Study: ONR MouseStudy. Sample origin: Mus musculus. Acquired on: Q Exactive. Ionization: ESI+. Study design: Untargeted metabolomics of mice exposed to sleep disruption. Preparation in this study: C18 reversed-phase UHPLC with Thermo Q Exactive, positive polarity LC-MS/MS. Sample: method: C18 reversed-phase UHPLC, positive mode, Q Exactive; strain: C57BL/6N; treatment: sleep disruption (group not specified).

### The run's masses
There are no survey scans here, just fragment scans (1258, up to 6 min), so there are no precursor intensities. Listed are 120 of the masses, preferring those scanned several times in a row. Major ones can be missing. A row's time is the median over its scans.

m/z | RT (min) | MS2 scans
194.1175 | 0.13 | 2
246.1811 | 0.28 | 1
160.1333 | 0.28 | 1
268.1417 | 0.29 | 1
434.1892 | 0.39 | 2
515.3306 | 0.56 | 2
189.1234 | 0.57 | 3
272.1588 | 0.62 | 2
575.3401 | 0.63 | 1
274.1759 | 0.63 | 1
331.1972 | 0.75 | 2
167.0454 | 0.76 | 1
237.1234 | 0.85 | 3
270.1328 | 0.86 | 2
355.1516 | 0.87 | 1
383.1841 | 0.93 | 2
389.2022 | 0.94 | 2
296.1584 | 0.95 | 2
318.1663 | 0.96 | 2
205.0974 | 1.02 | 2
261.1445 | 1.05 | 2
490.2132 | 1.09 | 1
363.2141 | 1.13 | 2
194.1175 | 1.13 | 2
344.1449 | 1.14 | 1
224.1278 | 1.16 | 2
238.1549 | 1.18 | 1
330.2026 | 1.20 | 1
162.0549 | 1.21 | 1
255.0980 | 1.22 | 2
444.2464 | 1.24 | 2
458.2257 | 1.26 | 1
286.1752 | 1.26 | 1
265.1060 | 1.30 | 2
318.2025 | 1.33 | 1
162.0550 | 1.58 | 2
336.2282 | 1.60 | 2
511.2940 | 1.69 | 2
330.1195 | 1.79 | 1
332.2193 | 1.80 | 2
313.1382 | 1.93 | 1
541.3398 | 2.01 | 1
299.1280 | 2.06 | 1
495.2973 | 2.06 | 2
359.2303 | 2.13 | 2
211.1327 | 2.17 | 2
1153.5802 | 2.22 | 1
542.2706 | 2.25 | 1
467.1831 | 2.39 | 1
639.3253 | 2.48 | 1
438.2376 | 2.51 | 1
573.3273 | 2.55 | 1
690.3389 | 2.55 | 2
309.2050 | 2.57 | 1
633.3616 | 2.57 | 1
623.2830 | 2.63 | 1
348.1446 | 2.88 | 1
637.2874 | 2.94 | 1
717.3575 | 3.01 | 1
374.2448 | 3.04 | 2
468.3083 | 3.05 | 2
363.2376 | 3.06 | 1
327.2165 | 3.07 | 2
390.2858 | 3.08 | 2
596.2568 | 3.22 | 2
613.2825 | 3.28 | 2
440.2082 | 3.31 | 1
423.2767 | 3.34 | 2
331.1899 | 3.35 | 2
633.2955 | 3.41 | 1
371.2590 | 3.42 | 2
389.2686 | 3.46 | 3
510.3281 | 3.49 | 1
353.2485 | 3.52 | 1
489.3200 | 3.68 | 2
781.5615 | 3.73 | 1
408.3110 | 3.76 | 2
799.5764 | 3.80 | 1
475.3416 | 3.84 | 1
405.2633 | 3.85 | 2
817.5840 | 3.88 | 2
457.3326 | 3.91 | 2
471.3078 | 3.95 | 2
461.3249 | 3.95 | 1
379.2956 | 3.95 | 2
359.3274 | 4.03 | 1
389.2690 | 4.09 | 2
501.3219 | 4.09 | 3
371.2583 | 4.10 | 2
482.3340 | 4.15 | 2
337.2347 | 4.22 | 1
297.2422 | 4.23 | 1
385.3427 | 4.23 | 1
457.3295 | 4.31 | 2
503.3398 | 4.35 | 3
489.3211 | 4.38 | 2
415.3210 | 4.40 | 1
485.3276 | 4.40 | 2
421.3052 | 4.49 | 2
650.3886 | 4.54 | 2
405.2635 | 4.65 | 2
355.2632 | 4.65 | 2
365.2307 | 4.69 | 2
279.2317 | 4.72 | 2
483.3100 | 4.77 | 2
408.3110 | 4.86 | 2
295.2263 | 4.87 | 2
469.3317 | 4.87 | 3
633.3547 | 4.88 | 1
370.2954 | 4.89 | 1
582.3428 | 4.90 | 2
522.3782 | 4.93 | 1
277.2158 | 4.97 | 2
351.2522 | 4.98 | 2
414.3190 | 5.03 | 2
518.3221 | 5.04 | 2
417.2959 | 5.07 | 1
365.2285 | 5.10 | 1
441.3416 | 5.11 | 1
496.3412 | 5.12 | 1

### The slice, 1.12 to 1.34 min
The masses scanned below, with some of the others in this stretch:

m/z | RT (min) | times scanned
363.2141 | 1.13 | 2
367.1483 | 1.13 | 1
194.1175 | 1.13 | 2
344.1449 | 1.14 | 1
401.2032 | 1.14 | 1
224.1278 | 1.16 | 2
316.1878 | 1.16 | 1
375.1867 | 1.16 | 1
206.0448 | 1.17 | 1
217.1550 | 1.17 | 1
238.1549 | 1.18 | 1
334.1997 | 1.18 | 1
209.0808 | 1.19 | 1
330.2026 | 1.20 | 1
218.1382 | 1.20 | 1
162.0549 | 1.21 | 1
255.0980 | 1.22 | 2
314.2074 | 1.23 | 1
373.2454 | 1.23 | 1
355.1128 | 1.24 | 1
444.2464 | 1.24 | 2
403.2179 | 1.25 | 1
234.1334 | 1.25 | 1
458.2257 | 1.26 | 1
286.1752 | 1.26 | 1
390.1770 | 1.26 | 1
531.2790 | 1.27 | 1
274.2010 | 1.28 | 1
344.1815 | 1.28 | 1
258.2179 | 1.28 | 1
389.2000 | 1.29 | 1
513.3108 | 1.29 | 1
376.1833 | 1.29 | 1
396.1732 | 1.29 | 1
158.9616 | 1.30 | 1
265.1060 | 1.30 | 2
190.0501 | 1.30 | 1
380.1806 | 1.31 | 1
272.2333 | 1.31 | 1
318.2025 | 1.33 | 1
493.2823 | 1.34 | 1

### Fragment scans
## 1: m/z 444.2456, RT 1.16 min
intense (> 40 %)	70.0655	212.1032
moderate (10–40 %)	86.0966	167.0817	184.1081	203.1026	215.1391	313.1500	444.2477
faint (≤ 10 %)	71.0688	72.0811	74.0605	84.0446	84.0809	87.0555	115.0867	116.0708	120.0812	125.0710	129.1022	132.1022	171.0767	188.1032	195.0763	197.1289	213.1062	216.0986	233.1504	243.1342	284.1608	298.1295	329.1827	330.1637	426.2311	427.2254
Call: Likely formula C19H33N5O7 ([M+H]+, ion C19H34N5O7+). (p = 0.98).
Peak formulas, by exact mass: 70.0655 C4H8N+; 72.0811 C4H10N+; 74.0605 C3H8NO+; 84.0809 C5H10N+; 86.0966 C5H12N+; 115.0867 C5H11N2O+; 116.0708 C5H10NO2+; 125.0710 C6H9N2O+; 132.1022 C6H14NO2+; 167.0817 C8H11N2O2+; 171.0767 C7H11N2O3+; 184.1081 C8H14N3O2+; 188.1032 C7H14N3O3+; 203.1026 C8H15N2O4+; 212.1032 C9H14N3O3+; 215.1391 C10H19N2O3+; 216.0986 C8H14N3O4+; 233.1504 C10H21N2O4+; 298.1295 C14H20NO6+; 313.1500 C13H21N4O5+; 329.1827 C14H25N4O5+; 444.2477 C19H34N5O7+ precursor

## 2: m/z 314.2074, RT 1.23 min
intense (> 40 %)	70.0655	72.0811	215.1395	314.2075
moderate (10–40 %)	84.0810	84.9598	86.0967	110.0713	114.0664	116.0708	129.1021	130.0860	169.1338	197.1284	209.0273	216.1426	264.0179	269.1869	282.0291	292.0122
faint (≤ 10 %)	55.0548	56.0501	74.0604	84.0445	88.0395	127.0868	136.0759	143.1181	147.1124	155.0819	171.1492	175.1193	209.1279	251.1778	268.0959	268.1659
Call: Likely formula C15H27N3O4 ([M+H]+, ion C15H28N3O4+). (p = 0.97).
Possible structures for C15H27N3O4 [M+H]+ (probability): Val-Val-Pro, CC(C)C(N)C(=O)NC(C(=O)N1CCCC1C(=O)O)C(C)C (26%); Pro-Val-Val, CC(C)C(NC(=O)C(NC(=O)C1CCCN1)C(C)C)C(=O)O (9%); other (65%)
Peak formulas, by exact mass: 56.0501 C3H6N+; 70.0655 C4H8N+; 72.0811 C4H10N+; 84.0445 C4H6NO+; 84.0810 C5H10N+; 86.0967 C5H12N+; 88.0395 C3H6NO2+; 110.0713 C5H8N3+; 114.0664 C4H8N3O+; 116.0708 C5H10NO2+; 127.0868 C6H11N2O+; 129.1021 C6H13N2O+; 130.0860 C6H12NO2+; 136.0759 C8H10NO+; 143.1181 C7H15N2O+; 147.1124 C6H15N2O2+; 169.1338 C9H17N2O+; 171.1492 C9H19N2O+; 197.1284 C10H17N2O2+; 209.1279 C11H17N2O2+; 215.1395 C10H19N2O3+ loss of C5H9NO; 268.1659 C13H22N3O3+ loss of C2H6O; 269.1869 C14H25N2O3+ loss of CH3NO; 314.2075 C15H28N3O4+ precursor

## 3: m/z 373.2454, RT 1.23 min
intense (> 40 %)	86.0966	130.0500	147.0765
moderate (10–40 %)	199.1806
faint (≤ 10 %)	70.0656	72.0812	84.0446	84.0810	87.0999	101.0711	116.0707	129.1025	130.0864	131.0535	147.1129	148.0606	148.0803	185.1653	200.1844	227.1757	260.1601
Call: [M+H]+ of C17H32N4O5; a weak lead is Ile-Ile-Gln, CCC(C)C(N)C(=O)NC(C(=O)NC(CCC(N)=O)C(=O)O)C(C)CC or something close to it. (p = 0.52). Class: Polypeptides.
Possible structures for C17H32N4O5 [M+H]+ (probability): Ile-Ile-Gln, CCC(C)C(N)C(=O)NC(C(=O)NC(CCC(N)=O)C(=O)O)C(C)CC (12%); Ile-Leu-Gln, CCC(C)C(N)C(=O)NC(CC(C)C)C(=O)NC(CCC(N)=O)C(=O)O (4%); Leu-Leu-Gln, CC(C)CC(N)C(=O)NC(CC(C)C)C(=O)NC(CCC(N)=O)C(=O)O (3%); other (81%)
Peak formulas, by exact mass: 70.0656 C4H8N+; 72.0812 C4H10N+; 84.0446 C4H6NO+; 84.0810 C5H10N+; 86.0966 C5H12N+; 101.0711 C4H9N2O+; 130.0500 C5H8NO3+; 147.0765 C5H11N2O3+; 199.1806 C11H23N2O+; 227.1757 C12H23N2O2+; 260.1601 C11H22N3O4+

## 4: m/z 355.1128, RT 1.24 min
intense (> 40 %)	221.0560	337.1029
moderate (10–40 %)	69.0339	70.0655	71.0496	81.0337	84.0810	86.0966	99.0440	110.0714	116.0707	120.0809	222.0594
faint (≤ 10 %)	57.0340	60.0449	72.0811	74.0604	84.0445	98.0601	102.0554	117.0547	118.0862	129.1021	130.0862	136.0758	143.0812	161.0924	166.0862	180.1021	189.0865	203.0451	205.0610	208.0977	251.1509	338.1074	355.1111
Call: Likely formula C15H18N2O8 ([M+H]+, ion C15H19N2O8+). A better scan would help confirm this. (p = 0.84).
Peak formulas, by exact mass: 57.0340 C3H5O+; 60.0449 C2H6NO+; 69.0339 C4H5O+; 70.0655 C4H8N+; 71.0496 C4H7O+; 72.0811 C4H10N+; 74.0604 C3H8NO+; 81.0337 C5H5O+; 84.0445 C4H6NO+; 84.0810 C5H10N+; 86.0966 C5H12N+; 98.0601 C5H8NO+; 99.0440 C5H7O2+; 116.0707 C5H10NO2+; 118.0862 C5H12NO2+; 120.0809 C8H10N+; 130.0862 C6H12NO2+; 136.0758 C8H10NO+; 143.0812 C6H11N2O2+; 161.0924 C6H13N2O3+; 166.0862 C9H12NO2+; 189.0865 C7H13N2O4+; 208.0977 C11H14NO3+; 221.0560 C10H9N2O4+; 337.1029 C15H17N2O7+ loss of H2O; 355.1111 C15H19N2O8+ precursor

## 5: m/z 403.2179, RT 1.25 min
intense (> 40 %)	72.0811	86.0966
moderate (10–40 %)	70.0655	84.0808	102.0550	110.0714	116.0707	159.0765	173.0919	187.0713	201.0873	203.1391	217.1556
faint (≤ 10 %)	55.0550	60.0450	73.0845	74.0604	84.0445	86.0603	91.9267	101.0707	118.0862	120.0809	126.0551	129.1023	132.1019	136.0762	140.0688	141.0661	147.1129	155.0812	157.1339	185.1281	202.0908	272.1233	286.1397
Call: Likely formula C17H30N4O7 ([M+H]+, ion C17H31N4O7+). (p = 0.95).
Peak formulas, by exact mass: 70.0655 C4H8N+; 72.0811 C4H10N+; 74.0604 C3H8NO+; 84.0445 C4H6NO+; 84.0808 C5H10N+; 86.0966 C5H12N+; 102.0550 C4H8NO2+; 110.0714 C5H8N3+; 116.0707 C5H10NO2+; 120.0809 C8H10N+; 129.1023 C6H13N2O+; 132.1019 C6H14NO2+; 141.0661 C6H9N2O2+; 155.0812 C7H11N2O2+; 159.0765 C6H11N2O3+; 173.0919 C7H13N2O3+; 187.0713 C7H11N2O4+; 201.0873 C8H13N2O4+; 203.1391 C9H19N2O3+; 217.1556 C10H21N2O3+; 286.1397 C12H20N3O5+

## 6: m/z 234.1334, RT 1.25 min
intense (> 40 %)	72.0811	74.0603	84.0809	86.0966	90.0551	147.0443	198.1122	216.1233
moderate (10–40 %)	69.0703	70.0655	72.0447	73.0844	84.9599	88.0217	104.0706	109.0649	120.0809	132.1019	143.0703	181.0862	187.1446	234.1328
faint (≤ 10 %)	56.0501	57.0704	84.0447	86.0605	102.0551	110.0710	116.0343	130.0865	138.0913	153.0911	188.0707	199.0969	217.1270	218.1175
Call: Likely formula C10H19NO5 ([M+H]+, ion C10H20NO5+). (p = 0.94).
Possible structures for C10H19NO5 [M+H]+ (probability): CC(O)C(C)(C)C(O)C(=O)NCCC(=O)O (36%); other (64%)
Peak formulas, by exact mass: 56.0501 C3H6N+; 57.0704 C4H9+; 69.0703 C5H9+; 70.0655 C4H8N+; 72.0447 C3H6NO+; 72.0811 C4H10N+; 74.0603 C3H8NO+; 84.0447 C4H6NO+; 84.0809 C5H10N+; 86.0605 C4H8NO+; 86.0966 C5H12N+; 90.0551 C3H8NO2+; 102.0551 C4H8NO2+; 104.0706 C4H10NO2+; 109.0649 C7H9O+; 116.0343 C4H6NO3+; 120.0809 C8H10N+; 130.0865 C6H12NO2+; 132.1019 C6H14NO2+; 138.0913 C8H12NO+; 143.0703 C7H11O3+ loss of C3H9NO2; 153.0911 C9H13O2+; 181.0862 C10H13O3+ loss of 2 H2O + NH3; 198.1122 C10H16NO3+ loss of 2 H2O; 199.0969 C10H15O4+ loss of H2O + NH3; 216.1233 C10H18NO4+ loss of H2O; 234.1328 C10H20NO5+ precursor

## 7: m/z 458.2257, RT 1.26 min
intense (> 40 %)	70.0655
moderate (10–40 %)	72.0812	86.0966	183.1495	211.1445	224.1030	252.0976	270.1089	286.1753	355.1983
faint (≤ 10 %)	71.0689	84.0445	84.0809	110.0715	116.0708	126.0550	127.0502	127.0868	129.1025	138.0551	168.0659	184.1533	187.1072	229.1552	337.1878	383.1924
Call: Likely formula C19H31N5O8 ([M+H]+, ion C19H32N5O8+). (p = 0.98).
Peak formulas, by exact mass: 70.0655 C4H8N+; 72.0812 C4H10N+; 84.0809 C5H10N+; 86.0966 C5H12N+; 116.0708 C5H10NO2+; 126.0550 C6H8NO2+; 127.0868 C6H11N2O+; 138.0551 C7H8NO2+; 183.1495 C10H19N2O+; 187.1072 C8H15N2O3+; 211.1445 C11H19N2O2+; 224.1030 C10H14N3O3+; 252.0976 C11H14N3O4+; 270.1089 C11H16N3O5+; 286.1753 C13H24N3O4+; 355.1983 C16H27N4O5+; 383.1924 C17H27N4O6+ loss of C2H5NO2

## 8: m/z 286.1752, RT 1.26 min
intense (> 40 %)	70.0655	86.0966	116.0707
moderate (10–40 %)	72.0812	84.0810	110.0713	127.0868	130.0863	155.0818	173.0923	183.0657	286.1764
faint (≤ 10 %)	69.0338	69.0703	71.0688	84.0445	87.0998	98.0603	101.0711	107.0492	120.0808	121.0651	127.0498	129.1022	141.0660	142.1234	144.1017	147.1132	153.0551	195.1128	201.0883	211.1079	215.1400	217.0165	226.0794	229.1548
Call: Likely formula C13H23N3O4 ([M+H]+, ion C13H24N3O4+). (p = 0.94).
Possible structures for C13H23N3O4 [M+H]+ (probability): Gly-Pro-Ile, CCC(C)C(NC(=O)C1CCCN1C(=O)CN)C(=O)O (15%); Gly-Pro-Leu, CC(C)CC(NC(=O)C1CCCN1C(=O)CN)C(=O)O (10%); other (75%)
Peak formulas, by exact mass: 69.0703 C5H9+; 70.0655 C4H8N+; 72.0812 C4H10N+; 84.0445 C4H6NO+; 84.0810 C5H10N+; 86.0966 C5H12N+; 107.0492 C7H7O+; 110.0713 C5H8N3+; 116.0707 C5H10NO2+; 127.0868 C6H11N2O+; 129.1022 C6H13N2O+; 130.0863 C6H12NO2+; 147.1132 C6H15N2O2+; 155.0818 C7H11N2O2+; 173.0923 C7H13N2O3+; 183.0657 C9H11O4+; 286.1764 C13H24N3O4+ precursor

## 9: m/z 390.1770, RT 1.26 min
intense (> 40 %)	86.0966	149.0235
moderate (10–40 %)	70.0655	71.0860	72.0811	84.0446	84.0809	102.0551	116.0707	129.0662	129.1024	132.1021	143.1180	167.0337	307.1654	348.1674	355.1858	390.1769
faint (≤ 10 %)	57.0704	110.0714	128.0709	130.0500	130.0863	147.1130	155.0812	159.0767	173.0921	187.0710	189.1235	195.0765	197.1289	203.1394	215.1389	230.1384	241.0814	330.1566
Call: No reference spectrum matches. Tentative formulas, best first: C18H24N5O5+, score 0.16. Precursor loses C2H2O to 348.1674. Small ions: 173.0921 C7H13N2O3+, 147.1130 C6H15N2O2+, 130.0500 C5H8NO3+, 116.0707 C5H10NO2+, 102.0551 C4H8NO2+, 86.0966 C5H12N+, 84.0809 C5H10N+, 84.0446 C4H6NO+, 72.0811 C4H10N+, 71.0860 C5H11+, 70.0655 C4H8N+, 57.0704 C4H9+. Possible markers: 86.0966 (leucine or isoleucine immonium), 84.0809 (lysine or pipecolate immonium), 84.0446 (glutamate or glutamine fragment).

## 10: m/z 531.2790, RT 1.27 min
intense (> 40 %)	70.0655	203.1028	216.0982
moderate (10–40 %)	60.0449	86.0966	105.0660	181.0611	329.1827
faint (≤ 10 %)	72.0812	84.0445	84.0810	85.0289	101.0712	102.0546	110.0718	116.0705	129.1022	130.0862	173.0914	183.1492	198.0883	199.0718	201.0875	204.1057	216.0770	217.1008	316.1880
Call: Likely formula C22H38N6O9 ([M+H]+, ion C22H39N6O9+). (p = 0.93).
Peak formulas, by exact mass: 60.0449 C2H6NO+; 70.0655 C4H8N+; 72.0812 C4H10N+; 84.0445 C4H6NO+; 84.0810 C5H10N+; 86.0966 C5H12N+; 105.0660 C3H9N2O2+; 116.0705 C5H10NO2+; 181.0611 C8H9N2O3+; 203.1028 C8H15N2O4+; 216.0982 C8H14N3O4+; 316.1880 C14H26N3O5+

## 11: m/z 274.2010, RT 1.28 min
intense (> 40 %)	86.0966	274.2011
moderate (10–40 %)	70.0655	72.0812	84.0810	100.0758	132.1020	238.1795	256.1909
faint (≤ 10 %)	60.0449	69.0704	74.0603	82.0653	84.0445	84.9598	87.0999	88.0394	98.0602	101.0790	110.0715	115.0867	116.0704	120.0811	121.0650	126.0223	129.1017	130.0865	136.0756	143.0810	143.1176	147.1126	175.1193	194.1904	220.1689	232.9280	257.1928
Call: Likely formula C14H27NO4 ([M+H]+, ion C14H28NO4+). (p = 0.72).
Peak formulas, by exact mass: 60.0449 C2H6NO+; 69.0704 C5H9+; 70.0655 C4H8N+; 72.0812 C4H10N+; 74.0603 C3H8NO+; 84.0445 C4H6NO+; 84.0810 C5H10N+; 86.0966 C5H12N+; 98.0602 C5H8NO+; 100.0758 C5H10NO+; 116.0704 C5H10NO2+; 120.0811 C8H10N+; 130.0865 C6H12NO2+; 132.1020 C6H14NO2+; 136.0756 C8H10NO+; 220.1689 C14H22NO+ loss of 3 H2O; 238.1795 C14H24NO2+ loss of 2 H2O; 256.1909 C14H26NO3+ loss of H2O; 274.2011 C14H28NO4+ precursor

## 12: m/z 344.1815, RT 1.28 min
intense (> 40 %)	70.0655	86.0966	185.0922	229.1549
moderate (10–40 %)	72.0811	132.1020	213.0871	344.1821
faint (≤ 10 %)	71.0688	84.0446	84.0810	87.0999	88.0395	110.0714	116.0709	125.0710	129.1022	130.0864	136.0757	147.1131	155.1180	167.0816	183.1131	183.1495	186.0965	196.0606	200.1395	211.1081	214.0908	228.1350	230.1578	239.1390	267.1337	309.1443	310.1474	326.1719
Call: [M+H]+ of C15H25N3O6; a weak lead is Asp-Pro-Ile, CCC(C)C(NC(=O)C1CCCN1C(=O)C(N)CC(=O)O)C(=O)O or something close to it. (p = 0.52).
Possible structures for C15H25N3O6 [M+H]+ (probability): Asp-Pro-Ile, CCC(C)C(NC(=O)C1CCCN1C(=O)C(N)CC(=O)O)C(=O)O (24%); Asp-Pro-Leu, CC(C)CC(NC(=O)C1CCCN1C(=O)C(N)CC(=O)O)C(=O)O (16%); other (60%)
Peak formulas, by exact mass: 70.0655 C4H8N+; 72.0811 C4H10N+; 84.0810 C5H10N+; 86.0966 C5H12N+; 88.0395 C3H6NO2+; 116.0709 C5H10NO2+; 125.0710 C6H9N2O+; 132.1020 C6H14NO2+; 167.0816 C8H11N2O2+; 185.0922 C8H13N2O3+; 196.0606 C9H10NO4+; 200.1395 C9H18N3O2+; 213.0871 C9H13N2O4+; 228.1350 C10H18N3O3+; 229.1549 C11H21N2O3+; 239.1390 C12H19N2O3+; 267.1337 C13H19N2O4+ loss of C2H7NO2; 309.1443 C15H21N2O5+ loss of H2O + NH3; 344.1821 C15H26N3O6+ precursor

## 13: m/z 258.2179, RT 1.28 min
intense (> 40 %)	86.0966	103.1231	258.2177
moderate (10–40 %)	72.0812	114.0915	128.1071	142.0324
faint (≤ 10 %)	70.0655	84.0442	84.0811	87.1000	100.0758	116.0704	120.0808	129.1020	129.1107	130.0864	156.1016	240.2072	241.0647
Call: Likely formula C13H27N3O2 ([M+H]+, ion C13H28N3O2+). (p = 0.94).
Possible structures for C13H27N3O2 [M+H]+ (probability): CC(=O)NC(CC(C)C)C(=O)NCCCCCN (in silico) (10%); CCC(C)C(NC(C)=O)C(=O)NCCCCCN (in silico) (8%); other (82%)
Peak formulas, by exact mass: 70.0655 C4H8N+; 72.0812 C4H10N+; 84.0811 C5H10N+; 86.0966 C5H12N+; 100.0758 C5H10NO+; 103.1231 C5H15N2+; 114.0915 C6H12NO+; 120.0808 C8H10N+; 128.1071 C7H14NO+; 129.1020 C6H13N2O+; 130.0864 C6H12NO2+; 156.1016 C8H14NO2+; 258.2177 C13H28N3O2+ precursor

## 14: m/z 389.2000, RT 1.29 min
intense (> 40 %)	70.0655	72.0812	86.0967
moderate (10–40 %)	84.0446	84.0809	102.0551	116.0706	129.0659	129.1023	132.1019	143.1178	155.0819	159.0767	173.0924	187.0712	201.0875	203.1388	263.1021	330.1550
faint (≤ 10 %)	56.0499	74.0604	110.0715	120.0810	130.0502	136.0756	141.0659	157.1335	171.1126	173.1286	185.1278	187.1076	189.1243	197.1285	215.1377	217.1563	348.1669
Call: Likely formula C16H28N4O7 ([M+H]+, ion C16H29N4O7+). (p = 0.95).
Possible structures for C16H28N4O7 [M+H]+ (probability): Gln-Glu-Ile, CCC(C)C(NC(=O)C(CCC(=O)O)NC(=O)C(N)CCC(N)=O)C(=O)O (6%); Glu-Gln-Ile, CCC(C)C(NC(=O)C(CCC(N)=O)NC(=O)C(N)CCC(=O)O)C(=O)O (4%); other (90%)
Peak formulas, by exact mass: 56.0499 C3H6N+; 70.0655 C4H8N+; 72.0812 C4H10N+; 74.0604 C3H8NO+; 84.0446 C4H6NO+; 84.0809 C5H10N+; 86.0967 C5H12N+; 102.0551 C4H8NO2+; 110.0715 C5H8N3+; 116.0706 C5H10NO2+; 120.0810 C8H10N+; 129.0659 C5H9N2O2+; 129.1023 C6H13N2O+; 130.0502 C5H8NO3+; 132.1019 C6H14NO2+; 136.0756 C8H10NO+; 141.0659 C6H9N2O2+; 143.1178 C7H15N2O+; 155.0819 C7H11N2O2+; 157.1335 C8H17N2O+; 159.0767 C6H11N2O3+; 171.1126 C8H15N2O2+; 173.0924 C7H13N2O3+; 173.1286 C8H17N2O2+; 185.1278 C9H17N2O2+; 187.0712 C7H11N2O4+; 187.1076 C8H15N2O3+; 189.1243 C8H17N2O3+; 197.1285 C10H17N2O2+; 201.0875 C8H13N2O4+; 203.1388 C9H19N2O3+; 263.1021 C13H15N2O4+; 330.1550 C15H24NO7+ loss of CH5N3

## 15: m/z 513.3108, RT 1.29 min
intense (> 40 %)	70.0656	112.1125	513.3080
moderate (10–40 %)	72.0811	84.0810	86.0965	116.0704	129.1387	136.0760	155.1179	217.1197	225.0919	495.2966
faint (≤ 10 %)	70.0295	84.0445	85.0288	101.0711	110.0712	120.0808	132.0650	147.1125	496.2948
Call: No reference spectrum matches. Tentative formulas, best first: C25H45N4O5S+, score 0.26. Small ions: 147.1125 C6H15N2O2+, 136.0760 C8H10NO+, 132.0650 C5H10NO3+, 129.1387 C7H17N2+, 120.0808 C8H10N+, 116.0704 C5H10NO2+, 112.1125 C7H14N+, 101.0711 C4H9N2O+, 86.0965 C5H12N+, 85.0288 C4H5O2+, 84.0810 C5H10N+, 84.0445 C4H6NO+, 72.0811 C4H10N+, 70.0656 C4H8N+, 70.0295 C3H4NO+. Possible markers: 136.0760 (tyrosine immonium), 86.0965 (leucine or isoleucine immonium), 84.0810 (lysine or pipecolate immonium).

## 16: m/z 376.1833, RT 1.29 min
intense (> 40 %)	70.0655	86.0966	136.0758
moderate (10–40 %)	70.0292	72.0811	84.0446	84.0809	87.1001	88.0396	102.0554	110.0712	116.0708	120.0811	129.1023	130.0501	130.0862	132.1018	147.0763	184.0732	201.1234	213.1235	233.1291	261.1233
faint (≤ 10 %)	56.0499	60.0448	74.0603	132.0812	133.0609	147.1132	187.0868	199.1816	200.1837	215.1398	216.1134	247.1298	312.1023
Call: Best ion formula, uncertain: C17H27N3NaO5+. Another ion of the same compound would help confirm this. (p = 0.58).
Peak formulas, by exact mass: 56.0499 C3H6N+; 60.0448 C2H6NO+; 70.0292 C3H4NO+; 70.0655 C4H8N+; 72.0811 C4H10N+; 74.0603 C3H8NO+; 84.0446 C4H6NO+; 84.0809 C5H10N+; 86.0966 C5H12N+; 88.0396 C3H6NO2+; 102.0554 C4H8NO2+; 110.0712 C5H8N3+; 116.0708 C5H10NO2+; 120.0811 C8H10N+; 129.1023 C6H13N2O+; 130.0501 C5H8NO3+; 130.0862 C6H12NO2+; 132.0812 C9H10N+; 132.1018 C6H14NO2+; 133.0609 C4H9N2O3+; 136.0758 C8H10NO+; 147.0763 C5H11N2O3+; 147.1132 C6H15N2O2+; 187.0868 C11H11N2O+; 199.1816 C11H23N2O+; 201.1234 C9H17N2O3+; 213.1235 C10H17N2O3+; 216.1134 C12H14N3O+; 261.1233 C14H17N2O3+

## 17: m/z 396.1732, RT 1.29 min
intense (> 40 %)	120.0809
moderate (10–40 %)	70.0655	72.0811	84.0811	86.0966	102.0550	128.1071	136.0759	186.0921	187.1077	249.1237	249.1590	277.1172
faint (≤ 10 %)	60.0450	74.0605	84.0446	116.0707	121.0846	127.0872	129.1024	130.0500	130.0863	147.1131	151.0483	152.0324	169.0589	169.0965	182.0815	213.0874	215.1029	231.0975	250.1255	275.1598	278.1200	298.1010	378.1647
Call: Best ion formula, uncertain: C16H27N3NaO7+. Another ion of the same compound would help confirm this. (p = 0.53).
Peak formulas, by exact mass: 60.0450 C2H6NO+; 70.0655 C4H8N+; 72.0811 C4H10N+; 74.0605 C3H8NO+; 84.0446 C4H6NO+; 84.0811 C5H10N+; 86.0966 C5H12N+; 102.0550 C4H8NO2+; 116.0707 C5H10NO2+; 120.0809 C8H10N+; 128.1071 C7H14NO+; 129.1024 C6H13N2O+; 130.0863 C6H12NO2+; 136.0759 C8H10NO+; 152.0324 C5H7NNaO3+; 169.0589 C5H10N2NaO3+; 182.0815 C9H12NO3+; 186.0921 C12H12NO+; 187.1077 C8H15N2O3+; 231.0975 C9H15N2O5+; 249.1237 C13H17N2O3+; 275.1598 C12H23N2O5+; 378.1647 C16H25N3NaO6+ loss of H2O

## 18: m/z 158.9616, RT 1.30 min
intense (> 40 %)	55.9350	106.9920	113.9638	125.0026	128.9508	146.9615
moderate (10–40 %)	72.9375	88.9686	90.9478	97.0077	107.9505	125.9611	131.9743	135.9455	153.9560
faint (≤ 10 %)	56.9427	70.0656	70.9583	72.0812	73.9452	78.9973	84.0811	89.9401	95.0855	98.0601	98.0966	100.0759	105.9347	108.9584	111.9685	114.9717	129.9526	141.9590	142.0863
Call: Likely salt cluster ion. (p = 0.80)

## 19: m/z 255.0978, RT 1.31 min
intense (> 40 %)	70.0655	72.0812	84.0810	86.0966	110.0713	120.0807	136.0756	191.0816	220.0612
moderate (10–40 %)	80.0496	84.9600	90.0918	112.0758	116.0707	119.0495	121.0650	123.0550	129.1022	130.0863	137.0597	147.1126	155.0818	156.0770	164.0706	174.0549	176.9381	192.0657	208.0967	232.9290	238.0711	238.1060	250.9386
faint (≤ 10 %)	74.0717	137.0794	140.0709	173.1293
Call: The ion is C11H15N2O5+. (p = 0.92). Class: Carboxylic acids and derivatives. A better scan would help confirm this.
Peak formulas, by exact mass: 70.0655 C4H8N+; 72.0812 C4H10N+; 80.0496 C5H6N+; 84.0810 C5H10N+; 86.0966 C5H12N+; 112.0758 C6H10NO+; 116.0707 C5H10NO2+; 119.0495 C8H7O+; 120.0807 C8H10N+; 121.0650 C8H9O+; 123.0550 C6H7N2O+; 130.0863 C6H12NO2+; 136.0756 C8H10NO+; 137.0597 C8H9O2+; 140.0709 C7H10NO2+; 155.0818 C7H11N2O2+; 164.0706 C9H10NO2+ loss of C2H5NO3; 174.0549 C10H8NO2+; 191.0816 C10H11N2O2+ loss of CH2O2 + H2O; 192.0657 C10H10NO3+ loss of CH5NO2; 220.0612 C11H10NO4+ loss of H2O + NH3; 238.0711 C11H12NO5+ loss of NH3

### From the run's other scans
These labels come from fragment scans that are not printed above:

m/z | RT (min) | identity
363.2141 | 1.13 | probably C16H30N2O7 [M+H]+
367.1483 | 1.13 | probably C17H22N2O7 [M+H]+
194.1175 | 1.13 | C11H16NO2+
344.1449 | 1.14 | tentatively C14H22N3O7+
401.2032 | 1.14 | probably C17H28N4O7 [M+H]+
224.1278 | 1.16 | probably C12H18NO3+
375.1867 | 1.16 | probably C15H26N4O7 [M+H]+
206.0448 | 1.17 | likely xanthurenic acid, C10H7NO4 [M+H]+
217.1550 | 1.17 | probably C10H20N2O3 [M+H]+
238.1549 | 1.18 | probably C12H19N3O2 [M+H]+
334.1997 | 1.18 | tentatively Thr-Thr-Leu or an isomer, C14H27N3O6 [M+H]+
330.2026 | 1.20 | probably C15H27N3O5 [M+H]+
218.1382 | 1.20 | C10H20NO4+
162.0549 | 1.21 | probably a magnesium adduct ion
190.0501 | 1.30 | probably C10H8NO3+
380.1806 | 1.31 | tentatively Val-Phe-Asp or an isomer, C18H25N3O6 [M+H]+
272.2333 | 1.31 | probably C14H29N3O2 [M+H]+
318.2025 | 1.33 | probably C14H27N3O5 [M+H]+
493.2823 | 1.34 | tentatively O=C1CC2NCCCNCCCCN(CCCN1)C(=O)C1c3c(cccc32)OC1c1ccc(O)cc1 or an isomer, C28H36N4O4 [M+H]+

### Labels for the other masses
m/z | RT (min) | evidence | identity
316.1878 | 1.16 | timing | probably [M+H-H2O]+ of the molecule that gives 334.1997 (tentatively Thr-Thr-Leu or an isomer)
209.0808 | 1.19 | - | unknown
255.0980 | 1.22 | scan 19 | probably C11H15N2O5+
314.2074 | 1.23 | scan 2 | probably C15H27N3O4 [M+H]+
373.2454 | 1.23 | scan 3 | tentatively Ile-Ile-Gln or an isomer, C17H32N4O5 [M+H]+
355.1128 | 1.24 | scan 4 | probably C15H18N2O8 [M+H]+
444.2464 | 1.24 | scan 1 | probably C19H33N5O7 [M+H]+
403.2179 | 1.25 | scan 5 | probably C17H30N4O7 [M+H]+
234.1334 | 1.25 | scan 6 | probably C10H19NO5 [M+H]+
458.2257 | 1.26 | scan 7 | probably C19H31N5O8 [M+H]+
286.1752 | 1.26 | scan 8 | probably C13H23N3O4 [M+H]+
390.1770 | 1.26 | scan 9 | unknown
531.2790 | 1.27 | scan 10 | probably C22H38N6O9 [M+H]+
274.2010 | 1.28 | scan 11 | probably C14H27NO4 [M+H]+
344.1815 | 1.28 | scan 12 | tentatively Asp-Pro-Ile or an isomer, C15H25N3O6 [M+H]+
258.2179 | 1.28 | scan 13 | probably C13H27N3O2 [M+H]+
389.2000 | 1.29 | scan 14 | probably C16H28N4O7 [M+H]+
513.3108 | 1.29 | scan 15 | unknown
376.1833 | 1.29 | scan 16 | tentatively C17H27N3NaO5+
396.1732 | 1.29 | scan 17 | tentatively C16H27N3NaO7+
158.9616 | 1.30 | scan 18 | probably a salt cluster ion
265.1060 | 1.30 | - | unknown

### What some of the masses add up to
- At 1.18 min, 2 masses probably come from one molecule, tentatively Thr-Thr-Leu or an isomer (C14H27N3O6): 334.1997 [M+H]+ and 316.1878 [M+H-H2O]+.